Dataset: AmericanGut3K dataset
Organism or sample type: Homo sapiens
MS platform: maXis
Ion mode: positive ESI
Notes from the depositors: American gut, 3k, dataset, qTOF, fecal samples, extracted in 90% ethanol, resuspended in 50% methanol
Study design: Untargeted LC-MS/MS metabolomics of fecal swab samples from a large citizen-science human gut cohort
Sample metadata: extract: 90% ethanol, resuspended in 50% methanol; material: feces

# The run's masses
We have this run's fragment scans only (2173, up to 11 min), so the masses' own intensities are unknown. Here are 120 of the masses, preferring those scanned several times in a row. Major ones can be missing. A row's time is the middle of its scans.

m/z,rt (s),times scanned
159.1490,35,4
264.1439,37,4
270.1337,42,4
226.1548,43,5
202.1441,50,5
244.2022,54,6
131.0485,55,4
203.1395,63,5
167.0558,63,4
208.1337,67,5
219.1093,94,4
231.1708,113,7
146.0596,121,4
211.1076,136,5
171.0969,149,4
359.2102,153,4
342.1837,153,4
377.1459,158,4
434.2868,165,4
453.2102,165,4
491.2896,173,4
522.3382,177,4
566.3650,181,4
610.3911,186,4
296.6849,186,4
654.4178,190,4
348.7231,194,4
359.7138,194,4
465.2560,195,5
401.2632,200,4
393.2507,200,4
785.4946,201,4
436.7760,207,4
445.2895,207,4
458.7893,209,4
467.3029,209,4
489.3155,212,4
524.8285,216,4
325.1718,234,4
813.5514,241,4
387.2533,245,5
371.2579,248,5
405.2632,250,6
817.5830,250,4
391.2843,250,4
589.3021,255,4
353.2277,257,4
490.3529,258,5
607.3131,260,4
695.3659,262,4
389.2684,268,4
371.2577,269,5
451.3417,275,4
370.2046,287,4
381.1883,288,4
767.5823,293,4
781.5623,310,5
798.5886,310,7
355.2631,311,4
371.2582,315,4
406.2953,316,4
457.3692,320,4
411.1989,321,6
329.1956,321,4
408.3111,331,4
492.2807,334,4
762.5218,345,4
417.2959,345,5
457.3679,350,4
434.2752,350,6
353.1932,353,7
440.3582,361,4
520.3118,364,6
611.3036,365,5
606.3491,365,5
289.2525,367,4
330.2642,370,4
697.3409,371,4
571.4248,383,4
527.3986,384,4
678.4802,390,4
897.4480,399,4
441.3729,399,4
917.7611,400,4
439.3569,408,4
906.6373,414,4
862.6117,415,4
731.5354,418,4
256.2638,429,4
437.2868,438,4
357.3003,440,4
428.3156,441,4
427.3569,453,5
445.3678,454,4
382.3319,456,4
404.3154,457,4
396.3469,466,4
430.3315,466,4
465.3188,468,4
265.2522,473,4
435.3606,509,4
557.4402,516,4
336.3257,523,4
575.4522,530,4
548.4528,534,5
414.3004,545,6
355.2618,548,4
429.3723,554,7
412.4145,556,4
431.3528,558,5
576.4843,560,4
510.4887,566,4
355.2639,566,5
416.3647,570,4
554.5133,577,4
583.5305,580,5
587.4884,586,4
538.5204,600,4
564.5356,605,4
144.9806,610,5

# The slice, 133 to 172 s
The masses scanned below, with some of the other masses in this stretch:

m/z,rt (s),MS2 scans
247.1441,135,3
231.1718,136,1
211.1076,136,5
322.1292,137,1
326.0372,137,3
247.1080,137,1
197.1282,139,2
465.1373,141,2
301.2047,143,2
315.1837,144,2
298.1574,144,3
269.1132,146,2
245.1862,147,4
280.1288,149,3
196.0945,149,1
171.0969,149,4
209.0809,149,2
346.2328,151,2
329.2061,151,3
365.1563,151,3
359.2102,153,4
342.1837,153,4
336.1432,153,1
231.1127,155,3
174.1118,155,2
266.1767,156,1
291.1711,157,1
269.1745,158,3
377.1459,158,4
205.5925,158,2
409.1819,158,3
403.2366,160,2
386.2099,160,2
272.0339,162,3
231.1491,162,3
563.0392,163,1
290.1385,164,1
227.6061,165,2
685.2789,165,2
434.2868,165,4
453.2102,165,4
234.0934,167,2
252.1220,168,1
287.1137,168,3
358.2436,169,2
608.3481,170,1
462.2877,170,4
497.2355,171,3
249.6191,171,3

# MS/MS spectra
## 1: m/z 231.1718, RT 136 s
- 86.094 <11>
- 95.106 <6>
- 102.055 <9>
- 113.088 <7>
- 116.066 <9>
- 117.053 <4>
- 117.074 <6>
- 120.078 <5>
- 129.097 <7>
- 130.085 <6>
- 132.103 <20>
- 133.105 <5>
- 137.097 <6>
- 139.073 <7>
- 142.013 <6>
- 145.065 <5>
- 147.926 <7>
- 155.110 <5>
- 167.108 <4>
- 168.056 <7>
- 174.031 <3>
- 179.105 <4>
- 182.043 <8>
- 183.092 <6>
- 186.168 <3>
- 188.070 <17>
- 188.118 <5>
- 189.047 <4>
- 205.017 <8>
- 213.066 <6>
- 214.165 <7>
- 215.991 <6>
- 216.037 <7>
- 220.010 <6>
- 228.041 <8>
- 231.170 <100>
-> By mass alone: 102.055 C4H8NO2+. Formula: undetermined. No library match.

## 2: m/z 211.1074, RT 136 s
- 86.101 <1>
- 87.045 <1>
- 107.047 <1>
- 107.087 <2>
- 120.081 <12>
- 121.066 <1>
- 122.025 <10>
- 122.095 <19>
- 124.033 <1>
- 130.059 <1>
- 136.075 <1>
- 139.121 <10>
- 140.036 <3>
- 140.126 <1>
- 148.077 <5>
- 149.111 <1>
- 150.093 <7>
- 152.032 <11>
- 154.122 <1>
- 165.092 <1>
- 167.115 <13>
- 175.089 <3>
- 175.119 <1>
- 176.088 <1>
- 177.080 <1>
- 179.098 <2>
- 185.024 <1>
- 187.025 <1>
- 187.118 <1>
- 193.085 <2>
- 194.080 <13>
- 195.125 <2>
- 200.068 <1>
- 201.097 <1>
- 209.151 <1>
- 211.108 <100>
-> Tentative composition C10H15N2O3+. This scan alone may not settle the call.

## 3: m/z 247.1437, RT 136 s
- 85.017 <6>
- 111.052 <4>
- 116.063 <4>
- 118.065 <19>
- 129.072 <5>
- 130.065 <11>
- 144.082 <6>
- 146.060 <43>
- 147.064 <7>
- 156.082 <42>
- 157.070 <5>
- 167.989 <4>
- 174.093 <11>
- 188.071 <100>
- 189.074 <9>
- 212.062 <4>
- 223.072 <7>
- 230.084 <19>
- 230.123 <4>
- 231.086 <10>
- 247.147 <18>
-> Ion formula C14H19N2O2+; adduct and structure open. Confidence 0.99. Likely class: Carboxylic acids and derivatives.
Peak assignments:
  118.065: C8H8N+
  130.065: C9H8N+
  146.060: C9H8NO+
  188.071: C11H10NO2+ (C3H9N lost)

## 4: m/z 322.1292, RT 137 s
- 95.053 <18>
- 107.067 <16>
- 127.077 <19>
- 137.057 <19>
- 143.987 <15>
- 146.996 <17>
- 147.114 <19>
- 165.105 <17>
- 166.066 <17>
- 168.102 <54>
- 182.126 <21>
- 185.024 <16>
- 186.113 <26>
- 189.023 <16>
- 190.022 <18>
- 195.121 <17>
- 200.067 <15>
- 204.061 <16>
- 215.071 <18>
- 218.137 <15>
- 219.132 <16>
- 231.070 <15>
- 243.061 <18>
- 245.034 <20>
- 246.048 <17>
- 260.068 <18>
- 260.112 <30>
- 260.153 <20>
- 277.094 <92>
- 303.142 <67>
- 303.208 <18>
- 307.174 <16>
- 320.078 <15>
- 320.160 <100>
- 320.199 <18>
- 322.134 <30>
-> Tentative composition C17H16N5O2+. This scan alone may not settle the call.

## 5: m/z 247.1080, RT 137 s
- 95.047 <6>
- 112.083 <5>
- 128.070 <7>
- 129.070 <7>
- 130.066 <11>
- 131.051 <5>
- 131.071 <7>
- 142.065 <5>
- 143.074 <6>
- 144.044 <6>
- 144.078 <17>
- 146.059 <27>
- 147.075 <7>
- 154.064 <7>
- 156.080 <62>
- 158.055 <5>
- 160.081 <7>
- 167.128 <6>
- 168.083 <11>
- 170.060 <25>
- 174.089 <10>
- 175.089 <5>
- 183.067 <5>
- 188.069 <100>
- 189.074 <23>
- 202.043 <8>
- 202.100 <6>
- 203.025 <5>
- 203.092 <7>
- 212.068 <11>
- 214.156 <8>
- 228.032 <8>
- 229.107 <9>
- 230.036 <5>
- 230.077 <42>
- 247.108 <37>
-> C13H15N2O3+; most likely C13H14N2O3 as [M+H]+. No structure assigned. Confidence 0.72.
Peak assignments:
  128.070: C6H10NO2+
  129.070: C10H9+
  130.066: C9H8N+
  142.065: C10H8N+
  144.044: C9H6NO+
  146.059: C9H8NO+
  154.064: C11H8N+ (C2H7NO3 lost)
  156.080: C11H10N+ (C2H5NO3 lost)
  170.060: C11H8NO+ (C2H7NO2 lost)
  188.069: C11H10NO2+ (C2H5NO lost)
  247.108: C13H15N2O3+ precursor

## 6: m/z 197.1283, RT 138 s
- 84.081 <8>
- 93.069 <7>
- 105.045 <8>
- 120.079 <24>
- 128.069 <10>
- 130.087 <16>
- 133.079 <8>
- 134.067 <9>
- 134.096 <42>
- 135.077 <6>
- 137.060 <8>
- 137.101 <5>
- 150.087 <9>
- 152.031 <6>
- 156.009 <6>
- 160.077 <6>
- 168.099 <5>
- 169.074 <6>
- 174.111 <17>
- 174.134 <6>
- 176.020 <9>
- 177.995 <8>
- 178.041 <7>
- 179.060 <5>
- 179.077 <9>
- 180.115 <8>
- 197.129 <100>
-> Tentative composition C10H17N2O2+.

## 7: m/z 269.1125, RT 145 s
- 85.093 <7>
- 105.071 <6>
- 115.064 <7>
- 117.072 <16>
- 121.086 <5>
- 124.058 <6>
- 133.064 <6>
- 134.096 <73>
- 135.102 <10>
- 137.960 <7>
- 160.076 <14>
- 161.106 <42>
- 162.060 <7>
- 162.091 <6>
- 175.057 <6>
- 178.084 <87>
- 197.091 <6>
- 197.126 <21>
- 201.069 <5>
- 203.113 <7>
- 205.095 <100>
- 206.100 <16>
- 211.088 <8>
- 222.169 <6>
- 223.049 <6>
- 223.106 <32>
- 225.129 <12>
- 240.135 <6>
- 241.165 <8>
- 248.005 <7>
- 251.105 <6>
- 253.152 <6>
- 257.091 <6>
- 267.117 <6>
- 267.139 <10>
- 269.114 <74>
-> Tentative composition C12H17N2O5+. This scan alone may not settle the call. Confidence 0.52.
Peak assignments:
  105.071: C8H9+
  121.086: C5H13O3+
  133.064: C9H9O+
  134.096: C9H12N+
  160.076: C10H10NO+
  161.106: C10H13N2+
  162.091: C10H12NO+
  197.091: C9H13N2O3+ (C3H4O2 lost)
  269.114: C12H17N2O5+ precursor

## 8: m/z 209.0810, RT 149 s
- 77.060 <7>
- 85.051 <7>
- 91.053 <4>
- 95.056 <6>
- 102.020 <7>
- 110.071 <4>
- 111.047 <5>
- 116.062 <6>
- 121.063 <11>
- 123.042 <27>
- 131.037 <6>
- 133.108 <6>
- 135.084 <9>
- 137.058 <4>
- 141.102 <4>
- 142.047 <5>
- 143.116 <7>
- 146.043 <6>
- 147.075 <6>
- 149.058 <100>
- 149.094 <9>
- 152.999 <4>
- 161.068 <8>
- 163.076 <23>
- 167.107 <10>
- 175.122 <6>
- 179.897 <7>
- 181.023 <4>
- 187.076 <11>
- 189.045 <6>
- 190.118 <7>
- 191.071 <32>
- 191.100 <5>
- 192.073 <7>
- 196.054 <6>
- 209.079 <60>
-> Tentative composition C11H13O4+. Much of the strong signal is not assigned to this ion.

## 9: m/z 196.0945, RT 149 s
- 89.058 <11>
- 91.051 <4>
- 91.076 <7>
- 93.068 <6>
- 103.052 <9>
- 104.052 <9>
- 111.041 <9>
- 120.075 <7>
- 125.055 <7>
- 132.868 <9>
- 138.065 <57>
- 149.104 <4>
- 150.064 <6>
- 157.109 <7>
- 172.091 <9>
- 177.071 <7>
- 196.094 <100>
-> Tentatively N-acetyl-l-leucine, CC(=O)NC(CC(C)C)C(=O)O or a related isomer (C8H15NO3, [M+Na]+). Another ion of the same compound would help confirm this. Confidence 0.59.
Peak assignments:
  91.076: C4H11O2+
  111.041: C4H8NaO2+ (C4H7NO lost)
  196.094: C8H15NNaO3+ precursor

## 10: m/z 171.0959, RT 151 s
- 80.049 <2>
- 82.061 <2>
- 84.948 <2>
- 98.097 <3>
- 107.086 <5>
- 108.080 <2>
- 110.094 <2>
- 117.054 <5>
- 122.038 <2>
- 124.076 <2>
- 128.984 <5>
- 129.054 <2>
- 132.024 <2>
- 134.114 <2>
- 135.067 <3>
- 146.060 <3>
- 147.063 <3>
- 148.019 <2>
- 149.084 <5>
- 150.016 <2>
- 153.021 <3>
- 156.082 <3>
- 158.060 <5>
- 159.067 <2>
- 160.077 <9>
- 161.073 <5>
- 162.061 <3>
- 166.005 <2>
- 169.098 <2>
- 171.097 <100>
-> By mass alone: 108.080 C7H10N+, 80.049 C5H6N+. Formula: undetermined. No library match.

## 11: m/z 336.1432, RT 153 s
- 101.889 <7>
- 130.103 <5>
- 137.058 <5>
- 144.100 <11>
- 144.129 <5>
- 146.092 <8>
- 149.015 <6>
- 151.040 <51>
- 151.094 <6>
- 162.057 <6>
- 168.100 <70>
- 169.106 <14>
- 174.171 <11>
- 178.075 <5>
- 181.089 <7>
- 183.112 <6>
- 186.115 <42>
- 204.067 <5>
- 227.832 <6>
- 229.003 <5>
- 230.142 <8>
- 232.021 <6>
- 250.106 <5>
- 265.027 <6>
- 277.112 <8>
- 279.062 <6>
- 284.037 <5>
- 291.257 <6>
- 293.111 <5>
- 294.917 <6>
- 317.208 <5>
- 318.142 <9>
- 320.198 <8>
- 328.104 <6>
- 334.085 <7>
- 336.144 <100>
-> By mass alone: 174.171 C7H20N5+, 146.092 C5H12N3O2+. Formula: undetermined. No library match.

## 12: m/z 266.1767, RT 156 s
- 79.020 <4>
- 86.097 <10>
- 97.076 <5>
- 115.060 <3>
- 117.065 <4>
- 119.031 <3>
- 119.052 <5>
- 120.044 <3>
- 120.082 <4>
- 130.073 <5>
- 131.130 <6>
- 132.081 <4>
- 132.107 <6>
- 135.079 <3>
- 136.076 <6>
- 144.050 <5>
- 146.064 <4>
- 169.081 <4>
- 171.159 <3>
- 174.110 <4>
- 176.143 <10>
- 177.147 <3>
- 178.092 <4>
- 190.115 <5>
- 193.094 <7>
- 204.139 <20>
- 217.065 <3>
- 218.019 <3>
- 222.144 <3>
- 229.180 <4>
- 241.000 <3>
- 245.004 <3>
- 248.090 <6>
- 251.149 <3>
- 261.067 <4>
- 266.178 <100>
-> By mass alone: 132.081 C9H10N+. Formula: undetermined. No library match.

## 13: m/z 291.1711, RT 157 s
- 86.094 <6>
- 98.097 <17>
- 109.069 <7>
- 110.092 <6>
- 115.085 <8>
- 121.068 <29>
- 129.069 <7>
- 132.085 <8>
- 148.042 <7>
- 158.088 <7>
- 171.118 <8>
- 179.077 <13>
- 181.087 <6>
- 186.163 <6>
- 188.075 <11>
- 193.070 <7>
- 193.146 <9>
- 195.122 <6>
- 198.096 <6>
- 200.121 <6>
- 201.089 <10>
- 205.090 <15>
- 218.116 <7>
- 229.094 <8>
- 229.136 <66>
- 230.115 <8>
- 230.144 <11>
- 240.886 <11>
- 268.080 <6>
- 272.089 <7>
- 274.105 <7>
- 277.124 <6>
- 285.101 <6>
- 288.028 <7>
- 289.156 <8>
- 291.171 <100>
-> Tentative composition C16H23N2O3+. This scan alone may not settle the call.

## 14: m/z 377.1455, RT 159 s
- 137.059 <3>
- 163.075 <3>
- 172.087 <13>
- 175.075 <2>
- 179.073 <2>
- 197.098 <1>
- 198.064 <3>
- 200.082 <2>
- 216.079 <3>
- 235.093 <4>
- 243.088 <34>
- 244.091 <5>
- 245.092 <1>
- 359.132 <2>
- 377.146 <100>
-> Formula C17H20N4O6, ion [M+H]+. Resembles Riboflavin (Cc1cc2nc3c(=O)[nH]c(=O)nc-3n(CC(O)C(O)C(O)CO)c2cc1C) but not peak for peak; possibly an isomer.
Peak assignments:
  172.087: C10H10N3+
  200.082: C11H10N3O+
  243.088: C12H11N4O2+
  377.146: C17H21N4O6+ precursor

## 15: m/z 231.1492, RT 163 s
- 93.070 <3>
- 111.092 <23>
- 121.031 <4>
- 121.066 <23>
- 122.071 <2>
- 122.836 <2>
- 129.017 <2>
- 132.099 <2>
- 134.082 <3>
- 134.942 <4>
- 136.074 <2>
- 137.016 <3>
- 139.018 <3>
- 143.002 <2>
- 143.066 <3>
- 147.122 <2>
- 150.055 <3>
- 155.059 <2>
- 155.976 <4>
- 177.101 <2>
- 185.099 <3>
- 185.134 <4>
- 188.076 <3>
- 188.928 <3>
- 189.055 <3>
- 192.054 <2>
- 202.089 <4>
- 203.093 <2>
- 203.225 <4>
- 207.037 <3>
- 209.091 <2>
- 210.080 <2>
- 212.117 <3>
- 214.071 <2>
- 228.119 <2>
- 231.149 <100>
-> Tentative composition C14H19N2O+.

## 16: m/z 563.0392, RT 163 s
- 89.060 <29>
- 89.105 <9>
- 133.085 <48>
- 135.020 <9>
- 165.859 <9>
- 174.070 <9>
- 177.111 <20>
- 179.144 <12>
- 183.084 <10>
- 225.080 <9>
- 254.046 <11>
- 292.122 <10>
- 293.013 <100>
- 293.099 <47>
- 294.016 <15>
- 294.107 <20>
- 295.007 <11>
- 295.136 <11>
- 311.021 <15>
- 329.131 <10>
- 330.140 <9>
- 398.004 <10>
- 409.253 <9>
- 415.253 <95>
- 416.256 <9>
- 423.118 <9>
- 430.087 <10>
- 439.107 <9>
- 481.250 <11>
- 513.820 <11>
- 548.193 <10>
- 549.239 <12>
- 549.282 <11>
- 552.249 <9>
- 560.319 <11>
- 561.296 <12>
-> By mass alone: 133.085 C6H13O3+, 89.060 C4H9O2+. Possible markers: 133.085 (polyethylene glycol unit), 89.060 (polyethylene glycol unit). Formula: undetermined. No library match.

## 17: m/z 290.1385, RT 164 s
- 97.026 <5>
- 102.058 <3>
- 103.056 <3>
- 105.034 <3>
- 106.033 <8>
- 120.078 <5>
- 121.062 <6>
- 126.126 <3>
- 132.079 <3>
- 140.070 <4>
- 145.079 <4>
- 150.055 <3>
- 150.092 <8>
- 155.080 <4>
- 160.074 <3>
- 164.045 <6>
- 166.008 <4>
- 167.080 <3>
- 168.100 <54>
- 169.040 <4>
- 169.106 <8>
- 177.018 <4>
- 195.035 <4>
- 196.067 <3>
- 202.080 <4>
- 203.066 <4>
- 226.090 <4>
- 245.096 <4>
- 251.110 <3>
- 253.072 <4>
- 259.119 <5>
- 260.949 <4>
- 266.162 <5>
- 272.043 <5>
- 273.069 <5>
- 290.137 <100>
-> Tentative composition C16H20NO4+.

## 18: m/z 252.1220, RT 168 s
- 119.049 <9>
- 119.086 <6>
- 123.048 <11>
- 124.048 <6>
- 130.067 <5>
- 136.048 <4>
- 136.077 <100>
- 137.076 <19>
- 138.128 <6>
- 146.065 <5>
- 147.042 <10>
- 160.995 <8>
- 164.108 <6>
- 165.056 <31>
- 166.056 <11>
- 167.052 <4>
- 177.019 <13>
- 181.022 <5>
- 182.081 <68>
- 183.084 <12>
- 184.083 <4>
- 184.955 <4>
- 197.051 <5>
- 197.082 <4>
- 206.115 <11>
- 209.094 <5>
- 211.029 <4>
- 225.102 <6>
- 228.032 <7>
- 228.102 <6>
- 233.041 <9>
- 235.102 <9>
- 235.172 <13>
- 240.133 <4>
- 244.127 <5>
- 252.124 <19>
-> Mass differences fit CH2O2 to 206.115. By mass alone: 119.086 C9H11+. Formula: undetermined. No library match.

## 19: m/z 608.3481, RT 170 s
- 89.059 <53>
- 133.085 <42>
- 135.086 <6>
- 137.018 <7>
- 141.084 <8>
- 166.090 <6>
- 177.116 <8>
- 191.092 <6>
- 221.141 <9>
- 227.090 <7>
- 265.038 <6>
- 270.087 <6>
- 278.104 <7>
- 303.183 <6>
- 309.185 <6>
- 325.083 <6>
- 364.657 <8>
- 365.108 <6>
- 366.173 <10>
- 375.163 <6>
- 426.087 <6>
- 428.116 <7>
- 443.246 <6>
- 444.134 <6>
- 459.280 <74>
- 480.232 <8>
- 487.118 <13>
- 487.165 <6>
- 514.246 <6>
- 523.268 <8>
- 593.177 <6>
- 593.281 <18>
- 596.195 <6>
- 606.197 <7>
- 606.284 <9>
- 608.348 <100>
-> C25H54NO15+; most likely C25H50O15 as [M+NH4]+. No structure assigned. This scan alone may not settle the call. Confidence 0.86.
Peak assignments:
  89.059: C4H9O2+
  221.141: C13H19NO2+•
  227.090: C11H15O5+
  309.185: C21H25O2+
  443.246: C19H39O11+
  459.280: C20H43O11+
  608.348: C25H54NO15+ precursor
Structure candidates for C25H50O15 [M+NH4]+, most likely first:
  OCCOCCOCCOCCOCCOCCOCCOCCOCCOCCOC1OCC(O)C(O)C1O (in silico), p=0.10
  OCCOCCOCCOCCOCCOCCOCCOCCOCCOCCOC1OC(CO)C(O)C1O (in silico), p=0.04
  O=C(O)OCCOCCOCCOCCOCCOCCOCCOCCOCCOCCOCCOCCO, p=0.03
  none of these, p=0.83

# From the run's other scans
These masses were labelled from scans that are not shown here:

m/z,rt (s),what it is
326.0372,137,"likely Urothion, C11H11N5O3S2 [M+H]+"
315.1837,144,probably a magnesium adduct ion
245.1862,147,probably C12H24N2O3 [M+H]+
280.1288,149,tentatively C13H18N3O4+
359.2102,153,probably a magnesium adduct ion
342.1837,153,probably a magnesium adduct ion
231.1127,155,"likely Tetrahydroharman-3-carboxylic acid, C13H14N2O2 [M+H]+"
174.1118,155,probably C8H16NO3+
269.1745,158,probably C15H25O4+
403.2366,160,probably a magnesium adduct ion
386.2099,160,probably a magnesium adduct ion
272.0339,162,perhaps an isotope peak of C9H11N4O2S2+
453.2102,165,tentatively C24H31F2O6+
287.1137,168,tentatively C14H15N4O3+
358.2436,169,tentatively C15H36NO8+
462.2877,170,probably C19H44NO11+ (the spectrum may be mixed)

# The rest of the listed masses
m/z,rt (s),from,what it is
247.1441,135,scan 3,C14H19N2O2+
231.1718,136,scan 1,not assigned
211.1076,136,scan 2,tentatively C10H15N2O3+
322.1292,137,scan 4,tentatively C17H16N5O2+
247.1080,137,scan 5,probably C13H14N2O3 [M+H]+
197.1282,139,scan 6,tentatively C10H17N2O2+
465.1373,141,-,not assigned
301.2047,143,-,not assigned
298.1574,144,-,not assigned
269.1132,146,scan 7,tentatively C12H17N2O5+
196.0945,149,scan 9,"tentatively N-acetyl-l-leucine or an isomer, C8H15NO3 [M+Na]+"
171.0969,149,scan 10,not assigned
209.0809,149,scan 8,tentatively C11H13O4+ (the spectrum may be mixed)
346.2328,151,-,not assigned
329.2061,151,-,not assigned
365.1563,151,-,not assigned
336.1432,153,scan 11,not assigned
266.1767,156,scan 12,not assigned
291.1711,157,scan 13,tentatively C16H23N2O3+
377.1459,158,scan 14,"tentatively Riboflavin or an isomer, C17H20N4O6 [M+H]+"
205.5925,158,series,"likely a PEG-type polymer or detergent, in a series 44.026 Da apart in neutral mass"
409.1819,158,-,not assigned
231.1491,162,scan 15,tentatively C14H19N2O+
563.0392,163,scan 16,not assigned
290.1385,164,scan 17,tentatively C16H20NO4+
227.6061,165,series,"likely a PEG-type polymer or detergent, in a series 44.026 Da apart in neutral mass"
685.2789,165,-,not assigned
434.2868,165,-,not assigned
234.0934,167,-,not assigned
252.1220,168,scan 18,not assigned
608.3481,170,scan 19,probably C25H50O15 [M+NH4]+
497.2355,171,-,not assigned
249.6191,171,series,"likely a PEG-type polymer or detergent, in a series 44.026 Da apart in neutral mass"